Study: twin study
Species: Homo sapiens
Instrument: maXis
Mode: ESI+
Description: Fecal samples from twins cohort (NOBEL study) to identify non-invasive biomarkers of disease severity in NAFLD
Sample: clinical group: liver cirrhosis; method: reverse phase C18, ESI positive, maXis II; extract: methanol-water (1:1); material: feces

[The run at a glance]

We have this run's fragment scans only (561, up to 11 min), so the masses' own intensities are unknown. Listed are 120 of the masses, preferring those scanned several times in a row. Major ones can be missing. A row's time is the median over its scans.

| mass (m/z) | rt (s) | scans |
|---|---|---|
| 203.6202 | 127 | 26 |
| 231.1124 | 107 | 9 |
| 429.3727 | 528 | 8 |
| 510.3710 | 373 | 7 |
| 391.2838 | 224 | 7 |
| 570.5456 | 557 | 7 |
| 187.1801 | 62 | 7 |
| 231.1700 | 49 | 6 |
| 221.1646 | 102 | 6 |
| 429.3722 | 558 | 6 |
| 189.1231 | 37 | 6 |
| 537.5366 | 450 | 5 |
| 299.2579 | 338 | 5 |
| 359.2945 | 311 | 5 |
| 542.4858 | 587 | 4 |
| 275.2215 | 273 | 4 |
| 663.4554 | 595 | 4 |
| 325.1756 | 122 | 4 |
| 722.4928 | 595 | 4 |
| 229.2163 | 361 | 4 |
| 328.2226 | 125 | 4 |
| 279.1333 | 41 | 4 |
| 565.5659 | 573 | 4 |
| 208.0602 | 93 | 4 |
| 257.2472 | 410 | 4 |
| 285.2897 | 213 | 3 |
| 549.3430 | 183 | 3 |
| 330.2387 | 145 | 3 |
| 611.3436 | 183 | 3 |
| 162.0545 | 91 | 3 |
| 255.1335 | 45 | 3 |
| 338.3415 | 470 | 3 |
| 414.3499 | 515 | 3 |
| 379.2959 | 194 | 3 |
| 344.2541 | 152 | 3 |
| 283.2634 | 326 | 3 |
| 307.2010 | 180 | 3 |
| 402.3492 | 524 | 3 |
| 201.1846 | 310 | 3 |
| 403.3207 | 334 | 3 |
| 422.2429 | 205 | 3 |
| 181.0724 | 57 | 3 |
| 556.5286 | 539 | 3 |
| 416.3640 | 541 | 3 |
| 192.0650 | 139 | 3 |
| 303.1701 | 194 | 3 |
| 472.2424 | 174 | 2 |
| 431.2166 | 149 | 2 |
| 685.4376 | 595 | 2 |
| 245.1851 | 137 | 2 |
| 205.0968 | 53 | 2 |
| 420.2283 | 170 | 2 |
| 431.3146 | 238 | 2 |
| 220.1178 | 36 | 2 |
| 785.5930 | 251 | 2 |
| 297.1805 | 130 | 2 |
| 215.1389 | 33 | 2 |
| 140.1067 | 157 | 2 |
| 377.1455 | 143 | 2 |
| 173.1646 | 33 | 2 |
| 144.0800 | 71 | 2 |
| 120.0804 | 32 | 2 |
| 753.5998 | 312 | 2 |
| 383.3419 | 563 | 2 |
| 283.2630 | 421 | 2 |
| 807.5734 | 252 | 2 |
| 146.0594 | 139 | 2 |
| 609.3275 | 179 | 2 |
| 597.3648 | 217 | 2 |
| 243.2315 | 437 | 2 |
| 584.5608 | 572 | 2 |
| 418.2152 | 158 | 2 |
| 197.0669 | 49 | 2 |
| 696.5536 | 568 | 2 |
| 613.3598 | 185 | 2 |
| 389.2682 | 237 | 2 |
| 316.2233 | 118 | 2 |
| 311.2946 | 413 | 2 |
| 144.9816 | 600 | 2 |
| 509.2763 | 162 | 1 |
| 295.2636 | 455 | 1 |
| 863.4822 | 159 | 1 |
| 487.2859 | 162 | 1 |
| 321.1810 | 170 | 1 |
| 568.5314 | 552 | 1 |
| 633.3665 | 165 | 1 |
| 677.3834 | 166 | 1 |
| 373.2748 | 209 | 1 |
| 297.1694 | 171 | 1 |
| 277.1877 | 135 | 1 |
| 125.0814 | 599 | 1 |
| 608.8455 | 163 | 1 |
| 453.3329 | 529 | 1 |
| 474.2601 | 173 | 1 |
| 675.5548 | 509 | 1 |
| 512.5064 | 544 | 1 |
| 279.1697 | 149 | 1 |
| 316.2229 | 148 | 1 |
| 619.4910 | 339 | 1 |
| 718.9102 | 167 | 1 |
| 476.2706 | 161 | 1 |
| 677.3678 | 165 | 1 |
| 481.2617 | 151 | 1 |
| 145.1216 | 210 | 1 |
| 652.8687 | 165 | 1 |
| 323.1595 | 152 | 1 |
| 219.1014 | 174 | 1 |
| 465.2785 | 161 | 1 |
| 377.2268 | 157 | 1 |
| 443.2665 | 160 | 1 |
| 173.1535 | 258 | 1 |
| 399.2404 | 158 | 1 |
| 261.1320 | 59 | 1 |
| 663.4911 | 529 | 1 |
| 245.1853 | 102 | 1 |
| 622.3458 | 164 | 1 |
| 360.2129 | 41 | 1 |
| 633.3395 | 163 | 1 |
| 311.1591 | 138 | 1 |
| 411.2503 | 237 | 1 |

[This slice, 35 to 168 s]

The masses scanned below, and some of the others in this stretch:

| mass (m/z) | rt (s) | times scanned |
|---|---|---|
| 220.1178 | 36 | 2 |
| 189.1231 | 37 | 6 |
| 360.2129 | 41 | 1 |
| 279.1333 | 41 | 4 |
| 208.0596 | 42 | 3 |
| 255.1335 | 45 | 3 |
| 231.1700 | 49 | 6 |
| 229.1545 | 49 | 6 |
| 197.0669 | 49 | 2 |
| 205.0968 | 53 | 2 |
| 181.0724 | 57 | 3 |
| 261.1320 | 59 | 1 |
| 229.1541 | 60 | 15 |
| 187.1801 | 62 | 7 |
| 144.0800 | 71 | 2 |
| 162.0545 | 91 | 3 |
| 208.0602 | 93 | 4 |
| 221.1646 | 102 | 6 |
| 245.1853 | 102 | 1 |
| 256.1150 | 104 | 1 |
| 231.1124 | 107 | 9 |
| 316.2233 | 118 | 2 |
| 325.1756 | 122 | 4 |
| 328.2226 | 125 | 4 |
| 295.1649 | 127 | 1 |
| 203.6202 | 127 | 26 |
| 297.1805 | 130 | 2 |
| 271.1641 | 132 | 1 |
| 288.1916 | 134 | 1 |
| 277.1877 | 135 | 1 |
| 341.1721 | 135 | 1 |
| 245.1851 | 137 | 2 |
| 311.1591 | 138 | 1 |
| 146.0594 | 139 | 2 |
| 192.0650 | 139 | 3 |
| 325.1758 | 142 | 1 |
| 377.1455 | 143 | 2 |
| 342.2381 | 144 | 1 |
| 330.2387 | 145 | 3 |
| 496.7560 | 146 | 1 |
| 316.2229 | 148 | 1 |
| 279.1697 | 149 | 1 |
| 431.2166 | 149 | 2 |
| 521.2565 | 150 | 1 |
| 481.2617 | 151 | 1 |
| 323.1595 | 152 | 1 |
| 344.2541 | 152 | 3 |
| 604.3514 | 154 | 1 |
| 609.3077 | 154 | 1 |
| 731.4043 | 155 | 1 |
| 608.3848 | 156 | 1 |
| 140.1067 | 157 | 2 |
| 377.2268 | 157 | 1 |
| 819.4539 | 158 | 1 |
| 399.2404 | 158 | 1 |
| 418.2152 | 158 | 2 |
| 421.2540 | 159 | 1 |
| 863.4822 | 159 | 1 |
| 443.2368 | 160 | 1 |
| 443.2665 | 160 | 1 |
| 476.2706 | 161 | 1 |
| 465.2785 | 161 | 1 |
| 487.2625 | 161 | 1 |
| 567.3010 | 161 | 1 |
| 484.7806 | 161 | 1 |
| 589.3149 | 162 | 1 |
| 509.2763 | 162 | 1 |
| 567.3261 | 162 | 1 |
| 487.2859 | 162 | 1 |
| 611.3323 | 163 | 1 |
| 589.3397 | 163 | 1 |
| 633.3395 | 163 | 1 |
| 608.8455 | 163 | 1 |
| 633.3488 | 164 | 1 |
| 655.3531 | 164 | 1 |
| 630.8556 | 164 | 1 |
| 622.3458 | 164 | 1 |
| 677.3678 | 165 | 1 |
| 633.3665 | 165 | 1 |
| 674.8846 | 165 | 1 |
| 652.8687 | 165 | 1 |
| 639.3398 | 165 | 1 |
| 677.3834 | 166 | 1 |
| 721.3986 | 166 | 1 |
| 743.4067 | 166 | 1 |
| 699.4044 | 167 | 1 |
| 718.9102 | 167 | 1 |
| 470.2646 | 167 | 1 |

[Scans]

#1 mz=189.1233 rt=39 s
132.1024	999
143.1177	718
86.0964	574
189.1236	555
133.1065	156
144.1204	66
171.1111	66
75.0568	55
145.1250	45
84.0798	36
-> Fragment formulas: 143.1177 C7H15N2O+, 132.1024 C6H14NO2+, 86.0964 C5H12N+. C8H17N2O3+; most likely C8H16N2O3 as [M+H]+. No structure assigned. Class: Carboxylic acids and derivatives.
Ranked candidates for C8H16N2O3 [M+H]+: 0.17 Gly-Ile, CCC(C)C(NC(=O)CN)C(=O)O; 0.83 none of these

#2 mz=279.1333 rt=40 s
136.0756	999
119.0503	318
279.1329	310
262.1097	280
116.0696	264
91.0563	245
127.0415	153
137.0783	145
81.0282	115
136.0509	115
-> C14H19N2O4+; most likely C14H18N2O4 as [M+H]+. No structure assigned. Class: Carboxylic acids and derivatives.

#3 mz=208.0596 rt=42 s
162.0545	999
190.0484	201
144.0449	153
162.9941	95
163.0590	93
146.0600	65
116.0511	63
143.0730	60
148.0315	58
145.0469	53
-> C10H10NO4+; most likely C10H9NO4 as [M+H]+. No structure assigned.
Ranked candidates for C10H9NO4 [M+H]+: 0.08 2-(6-hydroxy-2-oxo-1,3-dihydroindol-3-yl)acetic acid, O=C(O)CC1C(=O)Nc2cc(O)ccc21; 0.07 2-(7-hydroxy-2-oxo-1,3-dihydroindol-3-yl)acetic acid, O=C(O)CC1C(=O)Nc2c(O)cccc21; 0.05 2-(5-hydroxy-2-oxo-1,3-dihydroindol-3-yl)acetic acid, O=C(O)CC1C(=O)Nc2ccc(O)cc21 (in silico); 0.80 none of these

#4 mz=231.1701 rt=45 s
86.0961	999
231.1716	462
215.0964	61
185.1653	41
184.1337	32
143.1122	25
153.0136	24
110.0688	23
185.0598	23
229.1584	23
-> Assigned product ions: 185.1653 C10H21N2O+, 86.0961 C5H12N+. C11H23N2O3+; most likely C11H22N2O3 as [M+H]+. No structure assigned. Class: Carboxylic acids and derivatives.

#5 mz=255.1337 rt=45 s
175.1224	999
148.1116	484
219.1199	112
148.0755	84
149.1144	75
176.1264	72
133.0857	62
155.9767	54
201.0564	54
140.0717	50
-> Fragments: 175.1224 C11H15N2+, 148.1116 C10H14N+, 148.0755 C9H10NO+, 133.0857 C6H13O3+. C12H19N2O4+; most likely C12H18N2O4 as [M+H]+. No structure assigned.
Ranked candidates for C12H18N2O4 [M+H]+: 0.34 pyrraline, NC(CCCCn1c(C=O)ccc1CO)C(=O)O; 0.66 none of these

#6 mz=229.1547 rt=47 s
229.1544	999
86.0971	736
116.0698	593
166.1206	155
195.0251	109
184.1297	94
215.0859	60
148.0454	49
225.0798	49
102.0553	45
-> C11H21N2O3+; most likely C11H20N2O3 as [M+H]+. No structure assigned. Class: Carboxylic acids and derivatives.
Ranked candidates for C11H20N2O3 [M+H]+: 0.14 H-Ile-Pro-OH, CCC(C)C(N)C(=O)N1CCCC1C(=O)O; 0.10 Leucylproline, CC(C)CC(N)C(=O)N1CCCC1C(=O)O; 0.76 none of these

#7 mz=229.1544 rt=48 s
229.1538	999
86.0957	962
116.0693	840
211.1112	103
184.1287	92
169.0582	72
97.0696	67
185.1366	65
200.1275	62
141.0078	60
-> C11H21N2O3+; most likely C11H20N2O3 as [M+H]+. No structure assigned. Class: Carboxylic acids and derivatives.
Ranked candidates for C11H20N2O3 [M+H]+: 0.34 H-Ile-Pro-OH, CCC(C)C(N)C(=O)N1CCCC1C(=O)O; 0.18 Leucylproline, CC(C)CC(N)C(=O)N1CCCC1C(=O)O; 0.48 none of these

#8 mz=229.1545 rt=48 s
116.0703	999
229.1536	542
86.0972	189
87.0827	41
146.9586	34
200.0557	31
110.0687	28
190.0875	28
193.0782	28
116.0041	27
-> C11H21N2O3+; most likely C11H20N2O3 as [M+H]+. No structure assigned. Class: Carboxylic acids and derivatives.

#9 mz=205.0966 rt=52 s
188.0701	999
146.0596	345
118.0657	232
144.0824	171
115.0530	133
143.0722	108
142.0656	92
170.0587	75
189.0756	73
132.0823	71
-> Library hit: Tryptophan; C11H12N2O2; [M+H]+; NC(Cc1c[nH]c2ccccc12)C(=O)O. Class: Organoheterocyclic compounds > Indoles and derivatives.

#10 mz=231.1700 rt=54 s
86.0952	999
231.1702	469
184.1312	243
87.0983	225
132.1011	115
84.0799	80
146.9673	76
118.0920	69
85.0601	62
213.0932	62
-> C11H23N2O3+; most likely C11H22N2O3 as [M+H]+. No structure assigned. Class: Carboxylic acids and derivatives.

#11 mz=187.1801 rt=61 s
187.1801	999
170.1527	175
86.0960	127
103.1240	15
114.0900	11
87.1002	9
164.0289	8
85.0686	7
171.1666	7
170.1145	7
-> Fragment formulas: 170.1527 C10H20NO+, 114.0900 C6H12NO+, 86.0960 C5H12N+. C10H23N2O+; most likely C10H22N2O as [M+H]+. No structure assigned.
Ranked candidates for C10H22N2O [M+H]+: 0.06 C5:0 Cadaverine, CCCCC(=O)NCCCCCN (in silico); 0.05 N-(5-aminopentyl)-3-methylbutanamide, CC(C)CC(=O)NCCCCCN (in silico); 0.89 none of these

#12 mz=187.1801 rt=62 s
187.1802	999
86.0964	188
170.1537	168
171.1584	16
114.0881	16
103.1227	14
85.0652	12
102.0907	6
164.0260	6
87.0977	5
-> C10H23N2O+; most likely C10H22N2O as [M+H]+. No structure assigned.
Ranked candidates for C10H22N2O [M+H]+: 0.06 C5:0 Cadaverine, CCCCC(=O)NCCCCCN (in silico); 0.05 N-(5-aminopentyl)-3-methylbutanamide, CC(C)CC(=O)NCCCCCN (in silico); 0.89 none of these

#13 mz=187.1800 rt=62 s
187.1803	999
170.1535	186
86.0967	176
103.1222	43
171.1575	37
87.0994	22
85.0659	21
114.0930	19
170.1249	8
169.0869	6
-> Peaks explained: 170.1535 C10H20NO+, 86.0967 C5H12N+. C10H23N2O+; most likely C10H22N2O as [M+H]+. No structure assigned.
Ranked candidates for C10H22N2O [M+H]+: 0.06 C5:0 Cadaverine, CCCCC(=O)NCCCCCN (in silico); 0.05 N-(5-aminopentyl)-3-methylbutanamide, CC(C)CC(=O)NCCCCCN (in silico); 0.89 none of these

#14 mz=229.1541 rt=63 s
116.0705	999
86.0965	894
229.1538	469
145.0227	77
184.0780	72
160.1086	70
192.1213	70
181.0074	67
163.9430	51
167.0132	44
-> Fragments: 116.0705 C5H10NO2+, 86.0965 C5H12N+. C11H21N2O3+; most likely C11H20N2O3 as [M+H]+. No structure assigned. Class: Carboxylic acids and derivatives.
Ranked candidates for C11H20N2O3 [M+H]+: 0.17 H-Ile-Pro-OH, CCC(C)C(N)C(=O)N1CCCC1C(=O)O; 0.14 Leucylproline, CC(C)CC(N)C(=O)N1CCCC1C(=O)O; 0.69 none of these

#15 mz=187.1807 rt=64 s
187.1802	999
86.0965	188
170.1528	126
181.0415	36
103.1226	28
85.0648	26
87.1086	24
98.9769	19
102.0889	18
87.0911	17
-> Fragment formulas: 170.1528 C10H20NO+, 103.1226 C5H15N2+, 87.0911 C4H11N2+, 86.0965 C5H12N+, 85.0648 C5H9O+. C10H23N2O+; most likely C10H22N2O as [M+H]+. No structure assigned.
Ranked candidates for C10H22N2O [M+H]+: 0.06 C5:0 Cadaverine, CCCCC(=O)NCCCCCN (in silico); 0.05 N-(5-aminopentyl)-3-methylbutanamide, CC(C)CC(=O)NCCCCCN (in silico); 0.89 none of these

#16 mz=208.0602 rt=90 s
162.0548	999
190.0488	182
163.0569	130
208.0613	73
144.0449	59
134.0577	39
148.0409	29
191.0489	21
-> C10H10NO4+; most likely C10H9NO4 as [M+H]+. No structure assigned.
Ranked candidates for C10H9NO4 [M+H]+: 0.08 2-(6-hydroxy-2-oxo-1,3-dihydroindol-3-yl)acetic acid, O=C(O)CC1C(=O)Nc2cc(O)ccc21; 0.07 2-(7-hydroxy-2-oxo-1,3-dihydroindol-3-yl)acetic acid, O=C(O)CC1C(=O)Nc2c(O)cccc21; 0.05 2-(5-hydroxy-2-oxo-1,3-dihydroindol-3-yl)acetic acid, O=C(O)CC1C(=O)Nc2ccc(O)cc21 (in silico); 0.80 none of these

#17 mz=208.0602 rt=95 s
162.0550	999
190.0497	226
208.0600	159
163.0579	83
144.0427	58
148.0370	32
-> C10H10NO4+; most likely C10H9NO4 as [M+H]+. No structure assigned.
Ranked candidates for C10H9NO4 [M+H]+: 0.08 2-(6-hydroxy-2-oxo-1,3-dihydroindol-3-yl)acetic acid, O=C(O)CC1C(=O)Nc2cc(O)ccc21; 0.07 2-(7-hydroxy-2-oxo-1,3-dihydroindol-3-yl)acetic acid, O=C(O)CC1C(=O)Nc2c(O)cccc21; 0.05 2-(5-hydroxy-2-oxo-1,3-dihydroindol-3-yl)acetic acid, O=C(O)CC1C(=O)Nc2ccc(O)cc21 (in silico); 0.80 none of these

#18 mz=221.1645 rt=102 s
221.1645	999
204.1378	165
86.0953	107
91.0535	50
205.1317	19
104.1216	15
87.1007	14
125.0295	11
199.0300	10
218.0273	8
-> Fragments: 205.1317 C12H17N2O+, 204.1378 C13H18NO+, 91.0535 C7H7+, 86.0953 C5H12N+. C13H21N2O+; most likely C13H20N2O as [M+H]+. No structure assigned. Class: Benzene and substituted derivatives.
Ranked candidates for C13H20N2O [M+H]+: 0.12 N-(5-aminopentyl)-2-phenylacetamide, NCCCCCNC(=O)Cc1ccccc1 (in silico); 0.09 N-(5-aminopentyl)-4-methylbenzamide, Cc1ccc(C(=O)NCCCCCN)cc1; 0.03 N-(5-aminopentyl)-2-methylbenzamide, Cc1ccccc1C(=O)NCCCCCN; 0.76 none of these

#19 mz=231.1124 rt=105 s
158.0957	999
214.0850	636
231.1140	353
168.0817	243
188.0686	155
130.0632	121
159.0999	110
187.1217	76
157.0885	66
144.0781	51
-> [M+H]+, C13H14N2O2, CC1NC(C(=O)O)Cc2c1[nH]c1ccccc21, Tetrahydroharman-3-carboxylic acid [level 2]. Class: Alkaloids and derivatives / Harmala alkaloids.

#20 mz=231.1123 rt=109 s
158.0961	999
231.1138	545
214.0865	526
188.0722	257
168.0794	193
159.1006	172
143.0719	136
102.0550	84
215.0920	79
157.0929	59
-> Assigned product ions: 214.0865 C13H12NO2+, 158.0961 C11H12N+. [M+H]+ of C13H14N2O2. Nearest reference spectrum Tetrahydroharman-3-carboxylic acid, CC1NC(C(=O)O)Cc2c1[nH]c1ccccc21; the fit is partial, so an isomer is as likely. Class: Alkaloids and derivatives / Harmala alkaloids.

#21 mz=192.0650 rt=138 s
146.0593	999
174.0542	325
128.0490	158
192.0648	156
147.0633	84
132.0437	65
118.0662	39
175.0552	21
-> C10H9NO3, seen as [M+H]+. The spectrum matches (2-oxo-2,3-dihydro-1H-indol-3-yl)acetic acid, O=C(O)CC1C(=O)Nc2ccccc21 (MSI level 2). The spectrum does not separate it from O=C(O)Cc1c(O)[nH]c2ccccc12. Compound class: Indoles and derivatives.

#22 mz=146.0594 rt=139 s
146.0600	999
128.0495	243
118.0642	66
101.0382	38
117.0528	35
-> Peaks explained: 128.0495 C9H6N+, 118.0642 C8H8N+, 101.0382 C8H5+. The ion is C9H8NO+. Possibly formed in the source.

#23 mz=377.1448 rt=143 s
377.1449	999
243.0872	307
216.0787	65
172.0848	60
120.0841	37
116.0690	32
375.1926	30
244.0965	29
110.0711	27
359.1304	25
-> Riboflavin, Cc1cc2nc3c(=O)[nH]c(=O)nc-3n(CC(O)C(O)C(O)CO)c2cc1C or a close isomer (C17H20N4O6, [M+H]+). Class: Pteridines and derivatives.
Ranked candidates for C17H20N4O6 [M+H]+: 0.48 Riboflavin, Cc1cc2nc3c(=O)[nH]c(=O)nc-3n(CC(O)C(O)C(O)CO)c2cc1C; 0.11 Cc1cc2nc(-c3nnco3)c(=O)n(CC(O)C(O)C(O)CO)c2cc1C; 0.08 Cc1cc2nc3[nH]c(=O)n(CC(O)C(O)C(O)CO)c(=O)c3nc2cc1C; 0.06 Cc1cccc2c1nc1c(=O)n(C)c(=O)nc-1n2CC(O)C(O)C(O)CO; 0.27 none of these

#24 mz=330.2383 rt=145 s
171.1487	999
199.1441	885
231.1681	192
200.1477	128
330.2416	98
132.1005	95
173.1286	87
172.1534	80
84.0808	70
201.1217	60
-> C16H32N3O4+; most likely C16H31N3O4 as [M+H]+. No structure assigned.
Ranked candidates for C16H31N3O4 [M+H]+: 0.16 Val-Val-Ile, CCC(C)C(NC(=O)C(NC(=O)C(N)C(C)C)C(C)C)C(=O)O; 0.12 Val-Val-Leu, CC(C)CC(NC(=O)C(NC(=O)C(N)C(C)C)C(C)C)C(=O)O; 0.72 none of these

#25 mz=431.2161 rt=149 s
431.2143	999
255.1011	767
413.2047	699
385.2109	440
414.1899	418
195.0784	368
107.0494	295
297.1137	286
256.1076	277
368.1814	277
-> Precursor loses NH3 to 414.1899, H2O to 413.2047, CH2O2 to 385.2109. Tentative composition C23H31N2O6+. A better scan would help confirm this.

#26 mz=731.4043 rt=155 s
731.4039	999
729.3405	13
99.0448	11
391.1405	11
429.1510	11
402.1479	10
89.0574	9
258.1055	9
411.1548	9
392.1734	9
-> Tentative composition C31H64NaO17+. This ion alone may not settle the call.

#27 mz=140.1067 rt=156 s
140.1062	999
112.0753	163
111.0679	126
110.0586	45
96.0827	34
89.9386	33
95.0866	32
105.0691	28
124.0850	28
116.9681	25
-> Assigned ions: 112.0753 C6H10NO+, 110.0586 C6H8NO+. C8H14NO+; most likely C8H13NO as [M+H]+. No structure assigned.
Ranked candidates: 0.28 4,5-Dimethyl-2-propyloxazole, CCCc1nc(C)c(C)o1 as [M+H]+; 0.06 3-(2-methylbutan-2-yl)-1,2-oxazole, CCC(C)(C)c1ccon1 as [M+H]+; 0.03 ethyl-(furan-3-yl)-dimethylazanium, CC[N+](C)(C)c1ccoc1 as [M]+; 0.63 none of these

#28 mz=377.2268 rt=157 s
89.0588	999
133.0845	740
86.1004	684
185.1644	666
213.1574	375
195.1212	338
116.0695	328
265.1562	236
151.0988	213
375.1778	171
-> Low-mass fragments fit 116.0695 C5H10NO2+, 89.0588 C4H9O2+. Often a marker: 89.0588 (polyethylene glycol unit); isomers are possible. No formula scored well. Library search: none.

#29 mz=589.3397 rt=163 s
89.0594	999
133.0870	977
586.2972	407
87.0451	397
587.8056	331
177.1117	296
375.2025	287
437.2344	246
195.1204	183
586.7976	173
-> Low-mass fragments fit 89.0594 C4H9O2+. Often a marker: 89.0594 (polyethylene glycol unit); isomers are possible. No formula scored well. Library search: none.

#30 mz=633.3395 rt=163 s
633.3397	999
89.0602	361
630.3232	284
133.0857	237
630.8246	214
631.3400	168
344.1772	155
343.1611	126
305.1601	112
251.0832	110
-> Low-mass fragments fit 133.0857 C6H13O3+, 89.0602 C4H9O2+. Often a marker: 133.0857 (polyethylene glycol unit), 89.0602 (polyethylene glycol unit); isomers are possible. No formula scored well. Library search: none.

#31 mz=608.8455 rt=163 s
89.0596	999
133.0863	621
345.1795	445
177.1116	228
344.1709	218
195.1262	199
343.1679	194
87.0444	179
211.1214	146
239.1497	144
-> Low-mass fragments fit 133.0863 C6H13O3+, 89.0596 C4H9O2+, 87.0444 C4H7O2+. Often a marker: 133.0863 (polyethylene glycol unit), 89.0596 (polyethylene glycol unit); isomers are possible. No formula scored well. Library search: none.

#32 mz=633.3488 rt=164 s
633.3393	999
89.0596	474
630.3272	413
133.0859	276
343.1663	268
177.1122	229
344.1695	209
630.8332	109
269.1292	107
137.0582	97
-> Low-mass fragments fit 133.0859 C6H13O3+, 89.0596 C4H9O2+. Often a marker: 133.0859 (polyethylene glycol unit), 89.0596 (polyethylene glycol unit); isomers are possible. No formula scored well. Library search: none.

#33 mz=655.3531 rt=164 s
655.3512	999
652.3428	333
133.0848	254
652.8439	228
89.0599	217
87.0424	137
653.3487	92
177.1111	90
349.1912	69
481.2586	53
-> Low-mass fragments fit 89.0599 C4H9O2+. Often a marker: 89.0599 (polyethylene glycol unit); isomers are possible. No formula scored well. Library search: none.

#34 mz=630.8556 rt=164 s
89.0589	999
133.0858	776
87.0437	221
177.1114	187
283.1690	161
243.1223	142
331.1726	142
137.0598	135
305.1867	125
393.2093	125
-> Low-mass fragments fit 133.0858 C6H13O3+, 89.0589 C4H9O2+, 87.0437 C4H7O2+. Often a marker: 133.0858 (polyethylene glycol unit), 89.0589 (polyethylene glycol unit); isomers are possible. No formula scored well. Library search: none.

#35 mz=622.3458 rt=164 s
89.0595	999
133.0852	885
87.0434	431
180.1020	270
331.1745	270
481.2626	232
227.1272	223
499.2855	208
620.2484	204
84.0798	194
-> Low-mass fragments fit 89.0595 C4H9O2+, 87.0434 C4H7O2+, 84.0798 C5H10N+. Often a marker: 89.0595 (polyethylene glycol unit), 84.0798 (lysine or pipecolate immonium); isomers are possible. No formula scored well. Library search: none.

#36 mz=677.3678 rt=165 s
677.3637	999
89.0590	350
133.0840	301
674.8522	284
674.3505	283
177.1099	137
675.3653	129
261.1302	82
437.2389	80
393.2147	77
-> Low-mass fragments fit 89.0590 C4H9O2+. Often a marker: 89.0590 (polyethylene glycol unit); isomers are possible. No formula scored well. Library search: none.

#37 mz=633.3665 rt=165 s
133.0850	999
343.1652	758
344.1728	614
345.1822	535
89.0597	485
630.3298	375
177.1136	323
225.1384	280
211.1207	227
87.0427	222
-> Low-mass fragments fit 89.0597 C4H9O2+, 87.0427 C4H7O2+. Often a marker: 89.0597 (polyethylene glycol unit); isomers are possible. No formula scored well. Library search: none.

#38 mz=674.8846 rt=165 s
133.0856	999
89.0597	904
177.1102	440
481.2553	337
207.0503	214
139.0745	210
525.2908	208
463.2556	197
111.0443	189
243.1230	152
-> Low-mass fragments fit 111.0443 C6H7O2+, 89.0597 C4H9O2+. Often a marker: 89.0597 (polyethylene glycol unit); isomers are possible. No formula scored well. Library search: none.

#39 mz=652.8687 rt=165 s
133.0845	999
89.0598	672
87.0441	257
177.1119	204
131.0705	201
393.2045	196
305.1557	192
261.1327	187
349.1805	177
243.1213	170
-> Low-mass fragments fit 131.0705 C6H11O3+, 89.0598 C4H9O2+, 87.0441 C4H7O2+. Often a marker: 89.0598 (polyethylene glycol unit); isomers are possible. No formula scored well. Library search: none.

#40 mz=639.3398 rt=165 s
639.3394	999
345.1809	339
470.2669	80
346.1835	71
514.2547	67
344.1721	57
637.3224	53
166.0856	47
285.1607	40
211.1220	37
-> Assigned ions: 470.2669 C31H36NO3+, 345.1809 C19H25N2O4+, 211.1220 C14H15N2+, 166.0856 C9H12NO2+. Tentative composition C34H47N4O8+.

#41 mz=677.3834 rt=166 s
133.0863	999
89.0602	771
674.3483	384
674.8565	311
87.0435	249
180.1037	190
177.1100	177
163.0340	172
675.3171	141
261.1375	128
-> Low-mass fragments fit 133.0863 C6H13O3+, 89.0602 C4H9O2+, 87.0435 C4H7O2+. Often a marker: 133.0863 (polyethylene glycol unit), 89.0602 (polyethylene glycol unit); isomers are possible. No formula scored well. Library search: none.

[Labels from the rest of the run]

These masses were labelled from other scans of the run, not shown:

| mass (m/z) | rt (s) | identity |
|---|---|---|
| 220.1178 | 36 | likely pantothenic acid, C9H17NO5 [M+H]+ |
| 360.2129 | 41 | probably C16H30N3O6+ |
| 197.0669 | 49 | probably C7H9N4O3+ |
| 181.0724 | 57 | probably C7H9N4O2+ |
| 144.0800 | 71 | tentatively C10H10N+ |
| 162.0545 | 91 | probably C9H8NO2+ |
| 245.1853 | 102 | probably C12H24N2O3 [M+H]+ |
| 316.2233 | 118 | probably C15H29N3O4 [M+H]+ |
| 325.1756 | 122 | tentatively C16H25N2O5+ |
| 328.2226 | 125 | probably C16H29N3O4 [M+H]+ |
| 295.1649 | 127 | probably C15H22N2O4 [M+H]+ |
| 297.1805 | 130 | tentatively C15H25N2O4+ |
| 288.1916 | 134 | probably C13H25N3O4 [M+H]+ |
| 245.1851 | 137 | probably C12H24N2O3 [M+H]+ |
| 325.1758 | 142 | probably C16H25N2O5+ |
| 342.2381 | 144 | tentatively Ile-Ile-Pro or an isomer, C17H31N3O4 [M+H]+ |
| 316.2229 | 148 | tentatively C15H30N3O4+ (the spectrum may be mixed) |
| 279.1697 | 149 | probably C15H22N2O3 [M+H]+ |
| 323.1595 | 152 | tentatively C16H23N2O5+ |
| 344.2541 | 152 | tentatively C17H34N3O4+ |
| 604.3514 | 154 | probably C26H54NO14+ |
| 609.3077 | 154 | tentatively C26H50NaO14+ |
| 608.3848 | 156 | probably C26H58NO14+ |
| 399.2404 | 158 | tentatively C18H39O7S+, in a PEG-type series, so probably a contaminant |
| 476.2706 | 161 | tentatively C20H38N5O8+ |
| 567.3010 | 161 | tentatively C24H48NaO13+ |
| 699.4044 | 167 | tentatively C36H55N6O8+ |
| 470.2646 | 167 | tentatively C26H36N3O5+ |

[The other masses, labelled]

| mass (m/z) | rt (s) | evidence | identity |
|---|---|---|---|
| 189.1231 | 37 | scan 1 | probably C8H16N2O3 [M+H]+ |
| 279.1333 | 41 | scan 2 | probably C14H18N2O4 [M+H]+ |
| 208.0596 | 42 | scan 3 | probably C10H9NO4 [M+H]+ |
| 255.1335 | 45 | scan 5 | probably C12H18N2O4 [M+H]+ |
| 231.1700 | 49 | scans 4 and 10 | probably C11H22N2O3 [M+H]+ |
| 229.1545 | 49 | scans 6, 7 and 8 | probably C11H20N2O3 [M+H]+ |
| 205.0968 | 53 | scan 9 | putatively Tryptophan, C11H12N2O2 [M+H]+ |
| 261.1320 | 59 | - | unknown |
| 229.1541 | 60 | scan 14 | probably C11H20N2O3 [M+H]+ |
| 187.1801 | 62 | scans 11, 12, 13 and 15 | probably C10H22N2O [M+H]+ |
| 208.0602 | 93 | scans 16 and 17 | probably C10H9NO4 [M+H]+ |
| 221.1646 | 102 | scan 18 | probably C13H20N2O [M+H]+ |
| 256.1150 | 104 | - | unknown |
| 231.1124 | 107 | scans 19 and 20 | putatively Tetrahydroharman-3-carboxylic acid, C13H14N2O2 [M+H]+ |
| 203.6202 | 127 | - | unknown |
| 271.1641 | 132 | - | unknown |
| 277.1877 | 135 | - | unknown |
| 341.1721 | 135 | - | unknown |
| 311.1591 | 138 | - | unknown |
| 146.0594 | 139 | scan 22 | C9H8NO+ |
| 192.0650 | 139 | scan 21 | putatively (2-oxo-2,3-dihydro-1H-indol-3-yl)acetic acid or an isomer, C10H9NO3 [M+H]+ |
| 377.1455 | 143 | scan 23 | Riboflavin or an isomer, C17H20N4O6 [M+H]+ |
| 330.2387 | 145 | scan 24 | probably C16H31N3O4 [M+H]+ |
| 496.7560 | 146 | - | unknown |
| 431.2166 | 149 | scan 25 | tentatively C23H31N2O6+ |
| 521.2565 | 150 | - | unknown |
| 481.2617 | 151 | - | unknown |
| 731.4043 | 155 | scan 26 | tentatively C31H64NaO17+ |
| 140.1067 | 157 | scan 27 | probably C8H13NO [M+H]+ |
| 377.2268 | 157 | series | probably an ethoxylated polymer, one of a series with steps of C2H4O |
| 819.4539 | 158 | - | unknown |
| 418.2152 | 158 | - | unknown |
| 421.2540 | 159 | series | probably an ethoxylated polymer, one of a series with steps of C2H4O |
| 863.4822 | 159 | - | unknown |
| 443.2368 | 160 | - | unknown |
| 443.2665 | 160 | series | probably an ethoxylated polymer, one of a series with steps of C2H4O |
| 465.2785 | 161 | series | probably an ethoxylated polymer, one of a series with steps of C2H4O |
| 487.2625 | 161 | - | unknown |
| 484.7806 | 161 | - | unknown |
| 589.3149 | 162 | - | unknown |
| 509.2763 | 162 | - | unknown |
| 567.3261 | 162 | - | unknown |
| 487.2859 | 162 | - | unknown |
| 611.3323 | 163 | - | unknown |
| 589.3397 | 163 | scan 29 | unknown |
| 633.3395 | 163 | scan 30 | unknown |
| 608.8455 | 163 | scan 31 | unknown |
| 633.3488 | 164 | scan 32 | unknown |
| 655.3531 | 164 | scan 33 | unknown |
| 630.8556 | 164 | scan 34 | unknown |
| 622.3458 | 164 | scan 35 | unknown |
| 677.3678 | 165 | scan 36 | unknown |
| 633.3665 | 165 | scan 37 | unknown |
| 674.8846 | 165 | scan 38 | unknown |
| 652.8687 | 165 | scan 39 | unknown |
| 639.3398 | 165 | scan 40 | tentatively C34H47N4O8+ |
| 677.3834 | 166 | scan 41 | unknown |
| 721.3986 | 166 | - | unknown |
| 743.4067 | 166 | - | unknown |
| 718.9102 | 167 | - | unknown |